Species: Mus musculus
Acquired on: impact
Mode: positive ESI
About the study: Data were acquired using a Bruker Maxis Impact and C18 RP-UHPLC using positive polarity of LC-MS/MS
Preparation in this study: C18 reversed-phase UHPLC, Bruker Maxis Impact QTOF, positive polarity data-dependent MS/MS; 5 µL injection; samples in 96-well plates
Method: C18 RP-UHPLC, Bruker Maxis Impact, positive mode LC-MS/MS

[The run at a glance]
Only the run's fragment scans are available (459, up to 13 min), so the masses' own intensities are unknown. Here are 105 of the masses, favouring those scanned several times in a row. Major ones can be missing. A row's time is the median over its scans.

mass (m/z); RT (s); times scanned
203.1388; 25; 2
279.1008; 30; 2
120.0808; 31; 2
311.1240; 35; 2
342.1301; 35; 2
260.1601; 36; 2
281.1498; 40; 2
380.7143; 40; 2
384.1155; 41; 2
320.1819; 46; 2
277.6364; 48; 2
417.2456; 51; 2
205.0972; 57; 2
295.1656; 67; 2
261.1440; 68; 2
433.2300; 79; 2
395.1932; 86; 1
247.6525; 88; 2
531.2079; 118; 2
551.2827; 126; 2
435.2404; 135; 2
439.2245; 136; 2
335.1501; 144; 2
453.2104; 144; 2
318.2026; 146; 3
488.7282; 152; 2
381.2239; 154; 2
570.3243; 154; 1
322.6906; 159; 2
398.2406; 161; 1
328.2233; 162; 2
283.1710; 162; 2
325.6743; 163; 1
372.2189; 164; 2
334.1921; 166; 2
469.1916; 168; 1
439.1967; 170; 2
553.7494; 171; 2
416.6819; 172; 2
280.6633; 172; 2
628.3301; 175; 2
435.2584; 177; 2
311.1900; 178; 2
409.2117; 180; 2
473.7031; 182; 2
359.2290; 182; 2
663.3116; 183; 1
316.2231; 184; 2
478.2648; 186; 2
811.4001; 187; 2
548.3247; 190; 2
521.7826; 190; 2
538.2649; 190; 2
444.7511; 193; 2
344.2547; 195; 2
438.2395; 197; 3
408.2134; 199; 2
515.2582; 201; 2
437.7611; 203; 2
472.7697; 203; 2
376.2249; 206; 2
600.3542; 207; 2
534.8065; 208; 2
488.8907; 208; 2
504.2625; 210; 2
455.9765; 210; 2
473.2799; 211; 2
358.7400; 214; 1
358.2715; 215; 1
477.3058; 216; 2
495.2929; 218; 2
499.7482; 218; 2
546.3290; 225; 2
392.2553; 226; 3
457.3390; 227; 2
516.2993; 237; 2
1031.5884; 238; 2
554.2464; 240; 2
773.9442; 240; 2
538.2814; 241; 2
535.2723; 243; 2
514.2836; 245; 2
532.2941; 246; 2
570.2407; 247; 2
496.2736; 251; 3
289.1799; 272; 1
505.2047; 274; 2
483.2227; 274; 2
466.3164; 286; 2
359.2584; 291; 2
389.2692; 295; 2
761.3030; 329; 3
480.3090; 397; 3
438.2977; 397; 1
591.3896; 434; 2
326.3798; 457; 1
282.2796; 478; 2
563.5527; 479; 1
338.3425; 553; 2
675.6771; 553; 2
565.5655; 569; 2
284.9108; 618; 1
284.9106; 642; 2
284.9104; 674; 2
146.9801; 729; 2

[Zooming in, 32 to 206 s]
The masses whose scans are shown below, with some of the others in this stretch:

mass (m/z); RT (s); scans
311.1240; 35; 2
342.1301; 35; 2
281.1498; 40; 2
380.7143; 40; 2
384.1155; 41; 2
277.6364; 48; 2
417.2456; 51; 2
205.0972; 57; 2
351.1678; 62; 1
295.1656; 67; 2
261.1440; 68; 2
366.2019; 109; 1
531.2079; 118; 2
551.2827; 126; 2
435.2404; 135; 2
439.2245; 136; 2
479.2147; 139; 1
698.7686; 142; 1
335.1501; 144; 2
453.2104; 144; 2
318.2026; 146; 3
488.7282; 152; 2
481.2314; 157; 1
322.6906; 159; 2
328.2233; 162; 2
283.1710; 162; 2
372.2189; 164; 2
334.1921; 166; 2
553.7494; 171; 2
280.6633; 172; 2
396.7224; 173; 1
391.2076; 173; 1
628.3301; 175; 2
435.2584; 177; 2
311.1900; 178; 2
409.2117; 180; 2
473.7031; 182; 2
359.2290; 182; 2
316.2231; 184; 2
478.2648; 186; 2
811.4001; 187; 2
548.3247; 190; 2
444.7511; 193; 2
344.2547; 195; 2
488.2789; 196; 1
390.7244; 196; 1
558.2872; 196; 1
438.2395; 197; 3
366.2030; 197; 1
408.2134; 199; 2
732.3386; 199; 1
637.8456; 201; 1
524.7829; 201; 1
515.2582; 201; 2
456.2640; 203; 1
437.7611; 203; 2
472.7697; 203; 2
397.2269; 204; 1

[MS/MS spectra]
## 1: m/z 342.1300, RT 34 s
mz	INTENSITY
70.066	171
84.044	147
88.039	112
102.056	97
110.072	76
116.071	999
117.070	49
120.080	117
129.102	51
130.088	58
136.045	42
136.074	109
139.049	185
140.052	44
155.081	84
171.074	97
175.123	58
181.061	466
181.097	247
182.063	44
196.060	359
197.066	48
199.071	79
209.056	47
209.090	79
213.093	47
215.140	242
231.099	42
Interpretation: Losses from the precursor: C8H13NO5 to 139.049. Small ions: 88.039 C3H6NO2+, 84.044 C4H6NO+.

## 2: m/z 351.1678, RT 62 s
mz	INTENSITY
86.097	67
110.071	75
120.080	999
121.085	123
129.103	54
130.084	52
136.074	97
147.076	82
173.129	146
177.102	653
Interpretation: Likely formula C16H22N4O5 ([M+H]+, ion C16H23N4O5+). Confidence 0.92.
Structure candidates for C16H22N4O5 [M+H]+, most likely first:
0.47 Gly-Phe-Gln, NCC(=O)NC(Cc1ccccc1)C(=O)NC(CCC(N)=O)C(=O)O
0.53 not listed
Peaks:
177.102 C10H13N2O+
173.129 C8H17N2O2+
147.076 C5H11N2O3+
110.071 C5H8N3+
86.097 C5H12N+

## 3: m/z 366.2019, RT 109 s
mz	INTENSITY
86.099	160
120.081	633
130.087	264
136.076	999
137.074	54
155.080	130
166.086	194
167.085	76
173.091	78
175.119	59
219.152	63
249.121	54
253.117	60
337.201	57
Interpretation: Likely formula C18H27N3O5 ([M+H]+, ion C18H28N3O5+). Confidence 0.96.
Peaks:
253.117 C12H17N2O4+
167.085 C13H11+
166.086 C9H12NO2+
155.080 C7H11N2O2+
136.076 C8H10NO+
130.087 C6H12NO2+

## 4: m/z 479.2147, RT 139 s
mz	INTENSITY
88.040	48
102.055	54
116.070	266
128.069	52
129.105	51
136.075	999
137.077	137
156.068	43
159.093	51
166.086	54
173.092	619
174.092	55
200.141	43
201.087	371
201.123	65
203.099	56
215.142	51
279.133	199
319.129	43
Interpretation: Likely formula C22H30N4O8 ([M+H]+, ion C22H31N4O8+). Confidence 0.98.
Peaks:
319.129 C16H19N2O5+
279.133 C14H19N2O4+
215.142 C15H19O+
201.123 C9H17N2O3+
201.087 C8H13N2O4+
174.092 C11H12NO+
173.092 C7H13N2O3+
166.086 C9H12NO2+
136.075 C8H10NO+
116.070 C5H10NO2+
102.055 C4H8NO2+

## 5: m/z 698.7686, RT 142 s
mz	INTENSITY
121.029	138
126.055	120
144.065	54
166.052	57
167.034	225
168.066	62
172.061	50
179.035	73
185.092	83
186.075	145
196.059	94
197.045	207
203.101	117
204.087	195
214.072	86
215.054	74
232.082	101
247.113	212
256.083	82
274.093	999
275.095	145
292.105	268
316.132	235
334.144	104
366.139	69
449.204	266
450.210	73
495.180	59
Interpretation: Small ions: 144.065 C6H10NO3+, 126.055 C6H8NO2+.

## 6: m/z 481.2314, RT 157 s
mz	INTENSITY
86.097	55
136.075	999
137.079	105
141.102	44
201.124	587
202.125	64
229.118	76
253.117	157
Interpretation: Ion formula C22H33N4O8+; adduct and structure open. Confidence 0.97.
Peaks:
253.117 C12H17N2O4+
229.118 C10H17N2O4+
201.124 C9H17N2O3+
141.102 C7H13N2O+
136.075 C8H10NO+
86.097 C5H12N+

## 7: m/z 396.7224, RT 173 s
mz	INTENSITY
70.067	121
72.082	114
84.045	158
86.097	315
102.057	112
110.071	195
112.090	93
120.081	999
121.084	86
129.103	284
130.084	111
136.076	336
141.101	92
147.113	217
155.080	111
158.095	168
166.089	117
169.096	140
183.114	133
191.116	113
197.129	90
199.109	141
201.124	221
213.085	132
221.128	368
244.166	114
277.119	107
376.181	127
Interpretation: Small ions: 147.113 C6H15N2O2+, 136.076 C8H10NO+, 110.071 C5H8N3+, 86.097 C5H12N+.

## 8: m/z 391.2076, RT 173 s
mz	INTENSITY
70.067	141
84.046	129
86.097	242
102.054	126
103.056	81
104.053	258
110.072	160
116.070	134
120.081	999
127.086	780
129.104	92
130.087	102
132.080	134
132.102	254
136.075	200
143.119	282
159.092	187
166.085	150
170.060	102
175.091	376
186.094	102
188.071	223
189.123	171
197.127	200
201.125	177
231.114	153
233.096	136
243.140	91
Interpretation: Best ion formula, uncertain: C17H31N2O8+. The call may need more than this one scan. Confidence 0.54.
Peaks:
189.123 C8H17N2O3+
188.071 C11H10NO2+
170.060 C11H8NO+
159.092 C10H11N2+
136.075 C8H10NO+
132.102 C6H14NO2+
132.080 C9H10N+
127.086 C6H11N2O+
116.070 C5H10NO2+
102.054 C4H8NO2+
86.097 C5H12N+

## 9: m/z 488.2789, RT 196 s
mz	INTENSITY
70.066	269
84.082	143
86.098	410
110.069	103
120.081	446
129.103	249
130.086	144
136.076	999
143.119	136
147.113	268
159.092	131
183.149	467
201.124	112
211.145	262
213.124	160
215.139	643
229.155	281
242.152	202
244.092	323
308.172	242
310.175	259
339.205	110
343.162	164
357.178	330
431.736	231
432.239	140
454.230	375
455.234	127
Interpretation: Small ions: 159.092 C10H11N2+, 147.113 C6H15N2O2+, 136.076 C8H10NO+, 130.086 C6H12NO2+, 70.066 C4H8N+.

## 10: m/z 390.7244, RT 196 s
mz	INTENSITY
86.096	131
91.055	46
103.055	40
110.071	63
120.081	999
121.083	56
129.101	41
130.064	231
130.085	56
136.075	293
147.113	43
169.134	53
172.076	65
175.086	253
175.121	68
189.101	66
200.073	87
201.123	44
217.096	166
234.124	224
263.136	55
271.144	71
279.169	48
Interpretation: Small ions: 169.134 C9H17N2O+, 130.064 C9H8N+, 110.071 C5H8N3+, 86.096 C5H12N+.

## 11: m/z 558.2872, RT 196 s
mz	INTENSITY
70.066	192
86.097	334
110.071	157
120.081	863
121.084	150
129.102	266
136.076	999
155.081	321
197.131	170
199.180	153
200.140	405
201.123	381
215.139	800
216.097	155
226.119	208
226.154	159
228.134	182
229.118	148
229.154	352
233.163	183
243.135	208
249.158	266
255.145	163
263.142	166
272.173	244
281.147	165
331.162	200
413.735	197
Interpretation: Small ions: 155.081 C7H11N2O2+, 136.076 C8H10NO+, 110.071 C5H8N3+, 86.097 C5H12N+.

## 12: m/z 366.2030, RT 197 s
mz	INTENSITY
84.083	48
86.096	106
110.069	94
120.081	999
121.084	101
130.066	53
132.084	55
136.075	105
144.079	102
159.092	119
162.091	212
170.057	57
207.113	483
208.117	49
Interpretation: Likely formula C18H27N3O5 ([M+H]+, ion C18H28N3O5+). Confidence 0.98. Class: Polypeptides.
Structure candidates for C18H27N3O5 [M+H]+, most likely first:
0.23 Ser-Phe-Leu, CC(C)CC(NC(=O)C(Cc1ccccc1)NC(=O)C(N)CO)C(=O)O
0.15 Ser-Phe-Ile, CCC(C)C(NC(=O)C(Cc1ccccc1)NC(=O)C(N)CO)C(=O)O
0.62 not listed
Peaks:
207.113 C11H15N2O2+
162.091 C10H12NO+
159.092 C10H11N2+
86.096 C5H12N+

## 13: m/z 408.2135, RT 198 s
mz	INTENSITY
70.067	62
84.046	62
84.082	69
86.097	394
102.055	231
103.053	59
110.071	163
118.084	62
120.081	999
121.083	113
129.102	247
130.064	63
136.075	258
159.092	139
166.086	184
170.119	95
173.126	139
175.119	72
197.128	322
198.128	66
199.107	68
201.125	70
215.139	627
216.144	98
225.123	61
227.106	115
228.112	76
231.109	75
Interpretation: Tentatively Glu-Leu-Phe, CC(C)CC(NC(=O)C(N)CCC(=O)O)C(=O)NC(Cc1ccccc1)C(=O)O or a related isomer (C20H29N3O6, [M+H]+). Confidence 0.58.
Peaks:
227.106 C15H15O2+
225.123 C11H17N2O3+
215.139 C10H19N2O3+
199.107 C9H15N2O3+
197.128 C10H17N2O2+
166.086 C9H12NO2+
159.092 C10H11N2+
136.075 C8H10NO+
130.064 C9H8N+
110.071 C5H8N3+
103.053 C8H7+
102.055 C4H8NO2+
86.097 C5H12N+

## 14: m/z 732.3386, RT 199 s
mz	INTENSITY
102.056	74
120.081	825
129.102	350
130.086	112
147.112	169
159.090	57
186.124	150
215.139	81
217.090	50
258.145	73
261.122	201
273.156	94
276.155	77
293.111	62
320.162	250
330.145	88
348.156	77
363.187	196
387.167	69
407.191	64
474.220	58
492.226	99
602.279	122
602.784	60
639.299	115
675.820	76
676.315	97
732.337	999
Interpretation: Small ions: 130.086 C6H12NO2+, 102.056 C4H8NO2+.

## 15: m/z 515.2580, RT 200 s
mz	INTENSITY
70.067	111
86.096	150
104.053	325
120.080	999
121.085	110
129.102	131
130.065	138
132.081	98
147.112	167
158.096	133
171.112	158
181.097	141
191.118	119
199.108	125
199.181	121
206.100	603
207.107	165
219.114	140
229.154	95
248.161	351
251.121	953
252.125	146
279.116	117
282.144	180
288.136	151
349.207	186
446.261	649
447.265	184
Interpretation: Tentative formulas, best first: C28H39N2O5S+ 0.44. Small ions: 158.096 C11H12N+, 132.081 C9H10N+, 130.065 C9H8N+, 86.096 C5H12N+.

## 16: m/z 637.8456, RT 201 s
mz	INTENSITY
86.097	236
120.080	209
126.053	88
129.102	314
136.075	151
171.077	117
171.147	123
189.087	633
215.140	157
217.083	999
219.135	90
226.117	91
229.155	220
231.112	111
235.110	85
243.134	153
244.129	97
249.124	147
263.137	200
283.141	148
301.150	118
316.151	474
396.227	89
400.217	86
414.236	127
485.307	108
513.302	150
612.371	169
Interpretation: Small ions: 86.097 C5H12N+.

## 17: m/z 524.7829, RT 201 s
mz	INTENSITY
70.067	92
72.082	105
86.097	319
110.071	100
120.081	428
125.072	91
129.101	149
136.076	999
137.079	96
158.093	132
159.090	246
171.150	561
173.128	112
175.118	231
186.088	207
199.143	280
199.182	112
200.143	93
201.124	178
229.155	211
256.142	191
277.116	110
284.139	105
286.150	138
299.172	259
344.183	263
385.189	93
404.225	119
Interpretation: Small ions: 173.128 C8H17N2O2+, 171.150 C9H19N2O+, 136.076 C8H10NO+, 110.071 C5H8N3+, 86.097 C5H12N+.

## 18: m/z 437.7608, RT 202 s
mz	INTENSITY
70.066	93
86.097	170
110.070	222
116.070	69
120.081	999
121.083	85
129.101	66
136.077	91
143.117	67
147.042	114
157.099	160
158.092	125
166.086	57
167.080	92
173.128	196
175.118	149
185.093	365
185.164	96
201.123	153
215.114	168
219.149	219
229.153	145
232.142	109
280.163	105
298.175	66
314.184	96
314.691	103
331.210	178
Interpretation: Small ions: 158.092 C6H12N3O2+, 116.070 C5H10NO2+, 110.070 C5H8N3+, 86.097 C5H12N+.

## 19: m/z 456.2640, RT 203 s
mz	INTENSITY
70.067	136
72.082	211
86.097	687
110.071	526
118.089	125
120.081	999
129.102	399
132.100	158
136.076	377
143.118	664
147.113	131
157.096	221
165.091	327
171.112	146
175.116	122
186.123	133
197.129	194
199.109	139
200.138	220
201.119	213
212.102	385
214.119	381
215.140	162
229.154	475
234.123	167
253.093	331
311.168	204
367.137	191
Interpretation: Small ions: 147.113 C6H15N2O2+, 143.118 C7H15N2O+, 136.076 C8H10NO+.

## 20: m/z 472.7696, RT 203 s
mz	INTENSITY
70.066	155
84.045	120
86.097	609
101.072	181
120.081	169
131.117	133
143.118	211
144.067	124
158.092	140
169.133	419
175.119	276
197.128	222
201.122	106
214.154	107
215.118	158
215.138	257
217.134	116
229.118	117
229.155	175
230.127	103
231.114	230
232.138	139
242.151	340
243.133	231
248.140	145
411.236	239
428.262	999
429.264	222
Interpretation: Small ions: 158.092 C6H12N3O2+, 143.118 C7H15N2O+, 86.097 C5H12N+.

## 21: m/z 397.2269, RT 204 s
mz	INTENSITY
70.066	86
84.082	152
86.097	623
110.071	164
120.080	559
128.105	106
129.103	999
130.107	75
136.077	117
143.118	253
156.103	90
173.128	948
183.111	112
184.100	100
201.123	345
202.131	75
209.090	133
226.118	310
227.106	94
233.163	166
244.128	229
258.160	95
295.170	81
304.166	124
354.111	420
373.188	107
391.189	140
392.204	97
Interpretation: Tentative formulas, best first: C19H33N4O3S+ 0.09. Small ions: 143.118 C7H15N2O+, 110.071 C5H8N3+, 86.097 C5H12N+.

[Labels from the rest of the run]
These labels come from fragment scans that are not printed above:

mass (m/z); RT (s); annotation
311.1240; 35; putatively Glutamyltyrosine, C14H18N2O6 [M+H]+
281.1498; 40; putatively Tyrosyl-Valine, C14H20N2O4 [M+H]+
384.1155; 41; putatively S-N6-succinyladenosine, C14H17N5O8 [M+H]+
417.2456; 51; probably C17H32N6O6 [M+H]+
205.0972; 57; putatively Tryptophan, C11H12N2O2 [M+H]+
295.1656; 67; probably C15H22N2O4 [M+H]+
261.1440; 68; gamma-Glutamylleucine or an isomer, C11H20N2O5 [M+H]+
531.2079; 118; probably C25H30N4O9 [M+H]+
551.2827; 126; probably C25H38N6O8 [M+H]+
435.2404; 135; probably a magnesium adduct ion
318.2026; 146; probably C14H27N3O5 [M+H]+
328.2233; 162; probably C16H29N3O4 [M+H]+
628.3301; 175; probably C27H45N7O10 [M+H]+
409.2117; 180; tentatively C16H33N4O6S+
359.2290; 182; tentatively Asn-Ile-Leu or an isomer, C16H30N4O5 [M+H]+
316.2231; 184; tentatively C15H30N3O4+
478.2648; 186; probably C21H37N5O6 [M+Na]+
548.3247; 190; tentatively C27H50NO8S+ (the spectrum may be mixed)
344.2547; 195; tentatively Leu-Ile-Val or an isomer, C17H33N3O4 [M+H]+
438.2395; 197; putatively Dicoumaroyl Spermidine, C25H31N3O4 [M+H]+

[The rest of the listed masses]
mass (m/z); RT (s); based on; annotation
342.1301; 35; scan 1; not assigned
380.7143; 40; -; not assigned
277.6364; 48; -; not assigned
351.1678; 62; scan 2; probably C16H22N4O5 [M+H]+
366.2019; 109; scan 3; probably C18H27N3O5 [M+H]+
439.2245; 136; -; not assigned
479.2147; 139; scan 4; probably C22H30N4O8 [M+H]+
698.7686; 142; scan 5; not assigned
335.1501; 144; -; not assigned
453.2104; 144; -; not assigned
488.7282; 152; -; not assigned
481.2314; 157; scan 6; C22H33N4O8+
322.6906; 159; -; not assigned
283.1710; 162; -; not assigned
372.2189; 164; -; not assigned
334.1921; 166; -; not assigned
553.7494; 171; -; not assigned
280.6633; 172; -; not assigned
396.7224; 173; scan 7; not assigned
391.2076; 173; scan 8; tentatively C17H31N2O8+
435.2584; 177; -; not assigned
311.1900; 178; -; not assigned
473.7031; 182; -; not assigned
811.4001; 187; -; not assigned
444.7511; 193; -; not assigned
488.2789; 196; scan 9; not assigned
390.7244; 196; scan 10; not assigned
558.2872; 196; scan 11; not assigned
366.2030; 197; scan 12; probably C18H27N3O5 [M+H]+
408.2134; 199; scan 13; tentatively Glu-Leu-Phe or an isomer, C20H29N3O6 [M+H]+
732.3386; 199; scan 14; not assigned
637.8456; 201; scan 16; not assigned
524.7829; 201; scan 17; not assigned
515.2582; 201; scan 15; not assigned
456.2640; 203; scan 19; not assigned
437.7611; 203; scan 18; not assigned
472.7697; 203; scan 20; not assigned
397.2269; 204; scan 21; not assigned